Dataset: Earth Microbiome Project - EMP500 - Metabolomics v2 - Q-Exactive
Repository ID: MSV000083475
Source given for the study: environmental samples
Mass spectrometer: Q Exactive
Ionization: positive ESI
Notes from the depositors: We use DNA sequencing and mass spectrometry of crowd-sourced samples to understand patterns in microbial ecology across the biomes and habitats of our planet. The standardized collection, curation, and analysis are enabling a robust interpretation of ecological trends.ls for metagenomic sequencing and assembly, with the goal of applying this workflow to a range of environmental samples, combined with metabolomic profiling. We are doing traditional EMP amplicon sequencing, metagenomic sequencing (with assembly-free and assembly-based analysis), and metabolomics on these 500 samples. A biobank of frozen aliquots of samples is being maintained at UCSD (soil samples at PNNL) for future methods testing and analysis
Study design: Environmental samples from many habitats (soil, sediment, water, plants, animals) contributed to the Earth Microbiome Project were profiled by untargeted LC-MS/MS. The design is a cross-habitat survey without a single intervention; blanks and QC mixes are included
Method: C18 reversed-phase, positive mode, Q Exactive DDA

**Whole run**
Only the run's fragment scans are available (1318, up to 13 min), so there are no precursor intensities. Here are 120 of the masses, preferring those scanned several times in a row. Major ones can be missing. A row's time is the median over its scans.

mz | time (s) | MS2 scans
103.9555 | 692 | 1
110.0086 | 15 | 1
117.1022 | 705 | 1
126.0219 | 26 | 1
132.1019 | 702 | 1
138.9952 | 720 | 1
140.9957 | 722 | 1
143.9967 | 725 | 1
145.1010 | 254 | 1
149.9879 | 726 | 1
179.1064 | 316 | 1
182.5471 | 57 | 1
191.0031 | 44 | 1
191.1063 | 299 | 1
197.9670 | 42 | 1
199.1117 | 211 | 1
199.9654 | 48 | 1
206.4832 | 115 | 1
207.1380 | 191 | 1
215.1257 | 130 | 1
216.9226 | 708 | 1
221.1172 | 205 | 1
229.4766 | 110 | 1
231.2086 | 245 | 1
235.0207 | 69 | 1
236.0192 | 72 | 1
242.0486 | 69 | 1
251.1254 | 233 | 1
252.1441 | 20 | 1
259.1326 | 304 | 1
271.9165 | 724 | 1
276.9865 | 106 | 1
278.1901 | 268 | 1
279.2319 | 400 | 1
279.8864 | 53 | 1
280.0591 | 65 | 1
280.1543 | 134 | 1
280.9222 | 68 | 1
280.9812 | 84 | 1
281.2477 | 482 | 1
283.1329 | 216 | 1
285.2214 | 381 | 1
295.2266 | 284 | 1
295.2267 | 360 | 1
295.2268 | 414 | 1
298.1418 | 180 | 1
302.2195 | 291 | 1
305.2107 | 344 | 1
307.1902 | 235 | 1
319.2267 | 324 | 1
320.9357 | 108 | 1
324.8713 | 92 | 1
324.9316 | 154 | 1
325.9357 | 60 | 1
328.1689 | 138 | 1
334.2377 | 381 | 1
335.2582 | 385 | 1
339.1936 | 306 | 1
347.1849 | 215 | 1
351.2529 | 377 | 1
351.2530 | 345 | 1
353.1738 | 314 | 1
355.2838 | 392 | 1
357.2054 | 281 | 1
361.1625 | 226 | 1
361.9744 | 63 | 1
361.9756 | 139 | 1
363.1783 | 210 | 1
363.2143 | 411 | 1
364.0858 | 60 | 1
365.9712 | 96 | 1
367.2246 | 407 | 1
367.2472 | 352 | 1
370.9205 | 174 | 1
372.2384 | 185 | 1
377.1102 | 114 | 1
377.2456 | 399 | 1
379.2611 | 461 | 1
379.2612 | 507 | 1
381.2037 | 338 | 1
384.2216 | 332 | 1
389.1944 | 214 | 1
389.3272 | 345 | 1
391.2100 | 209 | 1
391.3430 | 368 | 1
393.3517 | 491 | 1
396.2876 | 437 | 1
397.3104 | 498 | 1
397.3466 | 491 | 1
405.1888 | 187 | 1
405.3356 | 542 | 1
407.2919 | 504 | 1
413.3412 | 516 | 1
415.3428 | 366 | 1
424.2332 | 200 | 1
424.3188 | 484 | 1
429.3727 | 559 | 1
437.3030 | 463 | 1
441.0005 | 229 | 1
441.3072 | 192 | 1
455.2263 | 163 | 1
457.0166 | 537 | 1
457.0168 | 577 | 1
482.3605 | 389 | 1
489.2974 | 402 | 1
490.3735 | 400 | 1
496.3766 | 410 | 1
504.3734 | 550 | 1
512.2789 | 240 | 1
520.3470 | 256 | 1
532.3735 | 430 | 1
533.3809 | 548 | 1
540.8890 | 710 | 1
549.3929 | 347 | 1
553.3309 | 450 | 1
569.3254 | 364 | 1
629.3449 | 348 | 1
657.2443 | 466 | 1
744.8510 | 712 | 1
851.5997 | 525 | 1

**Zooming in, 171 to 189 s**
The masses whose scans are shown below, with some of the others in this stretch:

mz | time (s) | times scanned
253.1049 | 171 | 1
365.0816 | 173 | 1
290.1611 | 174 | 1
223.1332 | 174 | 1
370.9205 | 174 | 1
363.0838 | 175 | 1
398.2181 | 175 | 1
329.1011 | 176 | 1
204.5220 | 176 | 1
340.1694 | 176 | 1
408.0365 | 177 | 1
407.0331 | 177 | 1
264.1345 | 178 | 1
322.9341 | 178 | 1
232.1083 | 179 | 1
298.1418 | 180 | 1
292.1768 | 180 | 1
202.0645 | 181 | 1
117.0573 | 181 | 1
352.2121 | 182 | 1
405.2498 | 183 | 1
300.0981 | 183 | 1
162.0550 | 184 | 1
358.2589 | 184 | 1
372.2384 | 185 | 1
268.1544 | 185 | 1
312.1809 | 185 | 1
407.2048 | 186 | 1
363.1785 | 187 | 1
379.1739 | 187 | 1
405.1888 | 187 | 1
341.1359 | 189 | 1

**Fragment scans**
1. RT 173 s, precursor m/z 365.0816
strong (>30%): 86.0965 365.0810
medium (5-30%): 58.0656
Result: Fragments with one fitting formula: 86.0965 C5H12N+, 58.0656 C3H8N+. Often a marker: 86.0965 (leucine or isoleucine immonium); isomers are possible.

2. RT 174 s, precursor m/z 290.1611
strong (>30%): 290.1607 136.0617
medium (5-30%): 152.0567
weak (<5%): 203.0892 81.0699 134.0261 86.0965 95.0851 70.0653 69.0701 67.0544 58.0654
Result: Candidate ion formulas, none certain: C14H20N5O2+, score 0.61. If right, neutral C14H19N5O2, [M+H]+. Assuming C14H20N5O2+: fragments: 152.0567 C5H6N5O+, 136.0617 C5H6N5+, 81.0699 C6H9+.

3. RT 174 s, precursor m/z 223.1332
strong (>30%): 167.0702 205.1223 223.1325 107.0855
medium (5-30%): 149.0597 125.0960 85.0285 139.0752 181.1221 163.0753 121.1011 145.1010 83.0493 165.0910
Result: Composition C13H19O3+; not identified further.
Annotated peaks: 223.1325: C13H19O3+ precursor | 205.1223: C13H17O2+ (loss of H2O) | 181.1221: C11H17O2+ (loss of C2H2O) | 167.0702: C9H11O3+ (loss of C4H8) | 165.0910: C10H13O2+ (loss of C3H6O) | 163.0753: C10H11O2+ (loss of C3H8O) | 149.0597: C9H9O2+ (loss of C4H10O) | 145.1010: C11H13+ (loss of C2H6O3) | 139.0752: C8H11O2+ (loss of C5H8O) | 125.0960: C8H13O+ (loss of C5H6O2) | 121.1011: C9H13+ | 107.0855: C8H11+ | 85.0285: C4H5O2+ | 83.0493: C5H7O+

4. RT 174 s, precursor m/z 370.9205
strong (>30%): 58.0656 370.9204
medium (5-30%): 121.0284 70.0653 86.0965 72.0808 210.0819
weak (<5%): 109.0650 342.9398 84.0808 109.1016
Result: Fragments with one fitting formula: 86.0965 C5H12N+, 72.0808 C4H10N+, 70.0653 C4H8N+, 58.0656 C3H8N+.

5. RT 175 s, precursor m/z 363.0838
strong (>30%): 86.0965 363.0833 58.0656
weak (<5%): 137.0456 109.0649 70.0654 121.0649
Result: Fragments with one fitting formula: 86.0965 C5H12N+, 58.0656 C3H8N+. Often a marker: 86.0965 (leucine or isoleucine immonium); isomers are possible. Candidate ion formulas, none certain: C17H19N2O3S2+, score 0.25.

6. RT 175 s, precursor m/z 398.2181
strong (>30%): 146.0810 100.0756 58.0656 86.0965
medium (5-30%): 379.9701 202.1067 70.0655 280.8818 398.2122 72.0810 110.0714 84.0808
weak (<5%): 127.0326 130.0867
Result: Fragments with one fitting formula: 146.0810 C6H12NO3+, 110.0714 C5H8N3+, 100.0756 C5H10NO+, 86.0965 C5H12N+, 84.0808 C5H10N+, 72.0810 C4H10N+, 70.0655 C4H8N+, 58.0656 C3H8N+. Often a marker: 86.0965 (leucine or isoleucine immonium), 70.0655 (proline immonium); isomers are possible. Candidate ion formulas, none certain: C20H32NO7+, score 0.42.

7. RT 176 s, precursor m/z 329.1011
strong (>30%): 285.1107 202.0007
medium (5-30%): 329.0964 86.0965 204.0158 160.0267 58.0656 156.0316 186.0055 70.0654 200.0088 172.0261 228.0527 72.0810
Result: Losses from the precursor: CO2 to 285.1107. Fragments with one fitting formula: 86.0965 C5H12N+, 72.0810 C4H10N+, 70.0654 C4H8N+, 58.0656 C3H8N+. Often a marker: 86.0965 (leucine or isoleucine immonium); isomers are possible.

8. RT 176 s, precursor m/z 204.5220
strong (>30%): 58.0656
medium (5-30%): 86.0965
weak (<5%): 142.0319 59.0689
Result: Unassigned.

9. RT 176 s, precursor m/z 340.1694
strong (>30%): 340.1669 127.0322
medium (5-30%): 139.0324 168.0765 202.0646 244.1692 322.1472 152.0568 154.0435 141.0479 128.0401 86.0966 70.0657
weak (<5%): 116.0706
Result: Candidate ion formulas, none certain: C16H26N3O3S+, score 0.76. If right, neutral C16H25N3O3S, [M+H]+. Assuming C16H26N3O3S+: fragments: 244.1692 C16H22NO+, 202.0646 C7H12N3O2S+, 168.0765 C7H10N3O2+, 154.0435 C6H8N3S+, 141.0479 C6H9N2S+, 139.0324 C6H7N2S+, 127.0322 C5H7N2S+, 116.0706 C5H10NO2+, 86.0966 C5H12N+, 70.0657 C4H8N+.

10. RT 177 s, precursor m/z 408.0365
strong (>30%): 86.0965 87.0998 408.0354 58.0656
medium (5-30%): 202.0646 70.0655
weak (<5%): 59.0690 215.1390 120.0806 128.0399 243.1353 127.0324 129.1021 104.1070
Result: Ion C15H25Br2N2O+, likely [M+H]+ of C15H24Br2N2O; structure open. What was isolated is the M+1 isotope of that ion.

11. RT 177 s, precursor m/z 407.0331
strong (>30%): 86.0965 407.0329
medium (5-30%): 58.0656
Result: Ion C15H25Br2N2O+, likely [M+H]+ of C15H24Br2N2O; structure open. Likely class: Benzene and substituted derivatives.
Structure candidates for C15H24Br2N2O [M+H]+, most likely first: 0.46 Aplysamine-1, CN(C)CCCOc1c(Br)cc(CCN(C)C)cc1Br | 0.03 CNCCCc1cc(Br)c(OCCCN(C)C)c(Br)c1 (in silico) | 0.51 none of these
Annotated peaks: 407.0329: C15H25Br2N2O+ precursor | 86.0965: C5H12N+ | 58.0656: C3H8N+

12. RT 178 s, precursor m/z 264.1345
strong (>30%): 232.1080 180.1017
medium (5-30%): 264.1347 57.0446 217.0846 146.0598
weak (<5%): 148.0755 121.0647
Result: Ion C13H18N3O3+, likely [M+H]+ of C13H17N3O3; structure open.
Annotated peaks: 264.1347: C13H18N3O3+ precursor | 232.1080: C12H14N3O2+ (loss of CH4O) | 180.1017: C10H14NO2+ (loss of C3H4N2O) | 148.0755: C9H10NO+ | 146.0598: C9H8NO+ | 57.0446: C2H5N2+

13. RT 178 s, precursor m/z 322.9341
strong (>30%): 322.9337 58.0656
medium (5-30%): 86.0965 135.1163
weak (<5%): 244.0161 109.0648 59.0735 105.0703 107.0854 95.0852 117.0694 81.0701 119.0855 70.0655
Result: Fragments with one fitting formula: 119.0855 C9H11+, 117.0694 C9H9+, 109.0648 C7H9O+, 107.0854 C8H11+, 105.0703 C8H9+, 95.0852 C7H11+, 86.0965 C5H12N+, 81.0701 C6H9+, 58.0656 C3H8N+. Often a marker: 86.0965 (leucine or isoleucine immonium); isomers are possible.

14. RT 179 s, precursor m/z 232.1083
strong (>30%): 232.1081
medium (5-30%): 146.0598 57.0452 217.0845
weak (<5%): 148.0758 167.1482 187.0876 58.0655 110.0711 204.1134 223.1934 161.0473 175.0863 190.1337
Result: Ion formula probably C12H14N3O2+.
Structure candidates for C12H13N3O2 [M+H]+, most likely first: 0.10 COc1ccc(C=C2NC(=N)N(C)C2=O)cc1 | 0.90 none of these
Annotated peaks: 232.1081: C12H14N3O2+ precursor | 217.0845: C11H11N3O2+• | 204.1134: C11H14N3O+ (loss of CO) | 175.0863: C10H11N2O+ (loss of C2H3NO) | 148.0758: C9H10NO+ (loss of C3H4N2O) | 146.0598: C9H8NO+ (loss of C3H6N2O) | 110.0711: C5H8N3+ | 58.0655: C3H8N+ | 57.0452: C2H5N2+

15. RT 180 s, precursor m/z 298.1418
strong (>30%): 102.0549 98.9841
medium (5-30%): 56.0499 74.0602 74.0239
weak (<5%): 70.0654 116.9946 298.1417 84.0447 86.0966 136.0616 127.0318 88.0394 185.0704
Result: Fragments with one fitting formula: 102.0549 C4H8NO2+, 74.0602 C3H8NO+, 74.0239 C2H4NO2+, 56.0499 C3H6N+.

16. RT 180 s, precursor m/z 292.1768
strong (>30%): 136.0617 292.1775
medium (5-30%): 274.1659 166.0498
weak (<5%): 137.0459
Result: Ion C14H22N5O2+, likely [M+H]+ of C14H21N5O2; structure open.
Annotated peaks: 292.1775: C14H22N5O2+ precursor | 274.1659: C14H20N5O+ (loss of H2O) | 136.0617: C5H6N5+

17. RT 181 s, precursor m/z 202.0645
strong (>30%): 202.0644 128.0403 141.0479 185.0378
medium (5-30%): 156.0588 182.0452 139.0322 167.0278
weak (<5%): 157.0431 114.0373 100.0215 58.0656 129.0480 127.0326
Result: Tentatively Ovothiol A, Cn1cnc(S)c1CC(N)C(=O)O (C7H11N3O2S, [M+H]+). Likely class: Carboxylic acids and derivatives.
Structure candidates for C7H11N3O2S [M+H]+, most likely first: 0.54 Ovothiol A, Cn1cnc(S)c1CC(N)C(=O)O | 0.09 Cn1cnc(CC(N)C(=O)O)c1S | 0.05 Cn1c(CC(N)C(=O)O)c[nH]c1=S | 0.32 none of these
Annotated peaks: 202.0644: C7H12N3O2S+ precursor | 185.0378: C7H9N2O2S+ (loss of NH3) | 167.0278: C7H7N2OS+ (loss of H2O + NH3) | 157.0431: C6H9N2OS+ (loss of CH3NO) | 156.0588: C6H10N3S+ (loss of CH2O2) | 141.0479: C6H9N2S+ (loss of CH3NO2) | 139.0322: C6H7N2S+ (loss of CH5NO2) | 129.0480: C5H9N2S+ (loss of C2H3NO2) | 127.0326: C5H7N2S+ (loss of C2H5NO2) | 114.0373: C5H8NS+ (loss of C2H4N2O2) | 100.0215: C4H6NS+ | 58.0656: C3H8N+

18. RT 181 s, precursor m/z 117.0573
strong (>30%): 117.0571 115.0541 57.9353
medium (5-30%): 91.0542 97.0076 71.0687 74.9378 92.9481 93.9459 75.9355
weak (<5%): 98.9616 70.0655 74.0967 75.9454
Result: Unknown.

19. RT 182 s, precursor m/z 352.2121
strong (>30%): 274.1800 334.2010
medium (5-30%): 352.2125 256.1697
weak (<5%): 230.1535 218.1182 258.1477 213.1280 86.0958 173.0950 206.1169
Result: Ion C19H30NO5+, likely [M+H]+ of C19H29NO5; structure open.
Annotated peaks: 352.2125: C19H30NO5+ precursor | 334.2010: C19H28NO4+ (loss of H2O) | 274.1800: C17H24NO2+ (loss of C2H6O3) | 256.1697: C17H22NO+ | 230.1535: C15H20NO+ | 218.1182: C13H16NO2+

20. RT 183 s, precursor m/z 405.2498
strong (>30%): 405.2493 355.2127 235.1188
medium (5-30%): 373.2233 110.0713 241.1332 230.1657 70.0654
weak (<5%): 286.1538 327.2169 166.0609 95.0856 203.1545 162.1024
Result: Losses from the precursor: CH4O to 373.2233. Candidate ion formulas, none certain: C21H33N4O4+, score 0.55. If right, neutral C21H32N4O4, [M+H]+. Assuming C21H33N4O4+: assigned product ions: 373.2233 C20H29N4O3+, 355.2127 C20H27N4O2+, 327.2169 C19H27N4O+, 241.1332 C15H17N2O+, 235.1188 C11H15N4O2+, 230.1657 C14H20N3+, 203.1545 C13H19N2+, 166.0609 C7H8N3O2+, 110.0713 C5H8N3+, 95.0856 C7H11+, 70.0654 C4H8N+.

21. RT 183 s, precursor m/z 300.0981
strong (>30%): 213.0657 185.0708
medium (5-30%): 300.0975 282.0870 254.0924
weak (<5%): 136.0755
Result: Ion C15H14N3O4+, likely [M+H]+ of C15H13N3O4; structure open.
Structure candidates for C15H13N3O4 [M+H]+, most likely first: 0.20 O=C(NC(CO)C(=O)O)c1cc2c(cn1)[nH]c1ccccc12 (in silico) | 0.80 none of these
Annotated peaks: 300.0975: C15H14N3O4+ precursor | 282.0870: C15H12N3O3+ (loss of H2O) | 254.0924: C14H12N3O2+ (loss of CH2O2) | 213.0657: C12H9N2O2+ (loss of C3H5NO2) | 185.0708: C11H9N2O+

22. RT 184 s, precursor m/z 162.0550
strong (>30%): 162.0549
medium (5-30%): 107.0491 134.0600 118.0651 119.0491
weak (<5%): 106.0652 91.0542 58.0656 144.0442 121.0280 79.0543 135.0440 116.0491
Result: Composition C9H8NO2+; not identified further.
Annotated peaks: 162.0549: C9H8NO2+ precursor | 144.0442: C9H6NO+ (loss of H2O) | 134.0600: C8H8NO+ (loss of CO) | 121.0280: C7H5O2+ (loss of C2H3N) | 119.0491: C8H7O+ (loss of HNCO) | 118.0651: C8H8N+ (loss of CO2) | 107.0491: C7H7O+ (loss of C2HNO) | 106.0652: C7H8N+ (loss of C2O2) | 91.0542: C7H7+ (loss of C2HNO2)

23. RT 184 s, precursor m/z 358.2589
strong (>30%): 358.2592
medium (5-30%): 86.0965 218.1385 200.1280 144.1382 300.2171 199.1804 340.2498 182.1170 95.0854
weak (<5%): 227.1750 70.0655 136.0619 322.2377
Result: Ion formula probably C19H36NO5+.
Annotated peaks: 358.2592: C19H36NO5+ precursor | 322.2377: C19H32NO3+ (loss of 2 H2O) | 300.2171: C16H30NO4+ (loss of C3H6O) | 218.1385: C10H20NO4+ | 200.1280: C10H18NO3+ | 182.1170: C10H16NO2+ | 144.1382: C8H18NO+ | 95.0854: C7H11+ | 86.0965: C5H12N+ | 70.0655: C4H8N+

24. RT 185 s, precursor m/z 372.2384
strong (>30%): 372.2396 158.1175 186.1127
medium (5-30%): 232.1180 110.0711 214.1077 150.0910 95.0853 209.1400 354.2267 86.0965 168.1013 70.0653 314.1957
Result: Ion formula probably C19H34NO6+.
Structure candidates for C19H33NO6 [M+H]+, most likely first: 0.16 CCCC=CC=CC(O)C1C(O)C(CC(O)(C(=O)O)C(C)C)N(C)C1O | 0.84 none of these
Annotated peaks: 372.2396: C19H34NO6+ precursor | 354.2267: C19H32NO5+ (loss of H2O) | 314.1957: C16H28NO5+ (loss of C3H6O) | 232.1180: C10H18NO5+ | 214.1077: C10H16NO4+ | 209.1400: C12H19NO2+• | 186.1127: C9H16NO3+ | 168.1013: C9H14NO2+ | 158.1175: C8H16NO2+ | 150.0910: C9H12NO+ | 95.0853: C7H11+ | 86.0965: C5H12N+ | 70.0653: C4H8N+

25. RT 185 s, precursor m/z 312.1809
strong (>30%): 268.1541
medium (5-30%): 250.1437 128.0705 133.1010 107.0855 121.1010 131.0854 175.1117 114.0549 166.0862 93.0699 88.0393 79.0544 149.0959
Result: Ion formula probably C16H26NO5+.
Annotated peaks: 268.1541: C14H22NO4+ (loss of C2H4O) | 250.1437: C14H20NO3+ (loss of C2H6O2) | 175.1117: C12H15O+ | 166.0862: C9H12NO2+ | 149.0959: C10H13O+ | 133.1010: C10H13+ | 131.0854: C10H11+ | 128.0705: C6H10NO2+ | 121.1010: C9H13+ | 114.0549: C5H8NO2+ | 107.0855: C8H11+ | 93.0699: C7H9+ | 88.0393: C3H6NO2+ | 79.0544: C6H7+

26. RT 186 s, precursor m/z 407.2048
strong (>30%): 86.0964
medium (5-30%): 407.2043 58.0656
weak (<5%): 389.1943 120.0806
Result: Candidate ion formulas, none certain: C21H26F3N4O+, score 0.75. If right, neutral C21H25F3N4O, [M+H]+. Assuming C21H26F3N4O+: peaks explained: 389.1943 C21H24F3N4+, 86.0964 C5H12N+, 58.0656 C3H8N+.

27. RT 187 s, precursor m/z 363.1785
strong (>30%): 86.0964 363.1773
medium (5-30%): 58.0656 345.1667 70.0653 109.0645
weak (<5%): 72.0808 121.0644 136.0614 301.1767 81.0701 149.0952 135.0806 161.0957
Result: Losses from the precursor: H2O to 345.1667. Fragments with one fitting formula: 109.0645 C7H9O+, 86.0964 C5H12N+, 70.0653 C4H8N+, 58.0656 C3H8N+. Often a marker: 86.0964 (leucine or isoleucine immonium); isomers are possible.

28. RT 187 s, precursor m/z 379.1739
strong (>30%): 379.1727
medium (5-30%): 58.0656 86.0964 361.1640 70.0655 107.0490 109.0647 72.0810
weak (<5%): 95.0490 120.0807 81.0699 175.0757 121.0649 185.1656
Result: Losses from the precursor: H2O to 361.1640. Fragments with one fitting formula: 121.0649 C8H9O+, 120.0807 C8H10N+, 109.0647 C7H9O+, 107.0490 C7H7O+, 95.0490 C6H7O+, 86.0964 C5H12N+, 81.0699 C6H9+, 72.0810 C4H10N+, 70.0655 C4H8N+, 58.0656 C3H8N+. Often a marker: 120.0807 (phenylalanine immonium), 86.0964 (leucine or isoleucine immonium), 70.0655 (proline immonium); isomers are possible.

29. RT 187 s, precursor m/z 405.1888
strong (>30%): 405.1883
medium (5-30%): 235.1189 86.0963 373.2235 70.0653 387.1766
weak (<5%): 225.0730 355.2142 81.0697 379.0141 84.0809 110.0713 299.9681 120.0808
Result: Fragments with one fitting formula: 120.0808 C8H10N+, 110.0713 C5H8N3+, 86.0963 C5H12N+, 84.0809 C5H10N+, 81.0697 C6H9+, 70.0653 C4H8N+. Often a marker: 120.0808 (phenylalanine immonium), 110.0713 (histidine immonium), 86.0963 (leucine or isoleucine immonium); isomers are possible.

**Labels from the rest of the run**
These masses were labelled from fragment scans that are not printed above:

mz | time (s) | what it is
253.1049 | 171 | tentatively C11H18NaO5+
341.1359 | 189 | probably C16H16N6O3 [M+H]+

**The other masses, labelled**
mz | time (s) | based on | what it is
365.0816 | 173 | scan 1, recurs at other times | no label (perhaps background, or a peak's tail)
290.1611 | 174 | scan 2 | no label
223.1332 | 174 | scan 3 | C13H19O3+
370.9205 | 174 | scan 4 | no label
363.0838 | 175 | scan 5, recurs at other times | no label (perhaps background, or a peak's tail)
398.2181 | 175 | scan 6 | no label
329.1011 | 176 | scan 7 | no label
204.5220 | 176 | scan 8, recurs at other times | no label (perhaps background, or a peak's tail)
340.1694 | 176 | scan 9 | no label
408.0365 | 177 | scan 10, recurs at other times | perhaps an isotope peak of C15H25Br2N2O+ (perhaps background, or a peak's tail)
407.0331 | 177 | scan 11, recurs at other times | probably C15H24Br2N2O [M+H]+ (perhaps background, or a peak's tail)
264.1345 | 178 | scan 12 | probably C13H17N3O3 [M+H]+
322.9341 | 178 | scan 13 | no label
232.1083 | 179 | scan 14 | tentatively C12H14N3O2+
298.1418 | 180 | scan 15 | no label
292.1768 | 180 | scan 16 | probably C14H21N5O2 [M+H]+
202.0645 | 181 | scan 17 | tentatively Ovothiol A, C7H11N3O2S [M+H]+
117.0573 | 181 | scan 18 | no label
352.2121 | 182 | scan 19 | probably C19H29NO5 [M+H]+
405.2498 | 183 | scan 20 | no label
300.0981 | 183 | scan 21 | probably C15H13N3O4 [M+H]+
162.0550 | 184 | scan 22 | C9H8NO2+
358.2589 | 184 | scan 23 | tentatively C19H36NO5+
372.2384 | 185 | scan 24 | tentatively C19H34NO6+
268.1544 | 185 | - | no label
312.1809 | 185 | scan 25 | tentatively C16H26NO5+
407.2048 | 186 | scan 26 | no label
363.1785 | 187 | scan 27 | no label
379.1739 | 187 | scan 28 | no label
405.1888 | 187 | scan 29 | no label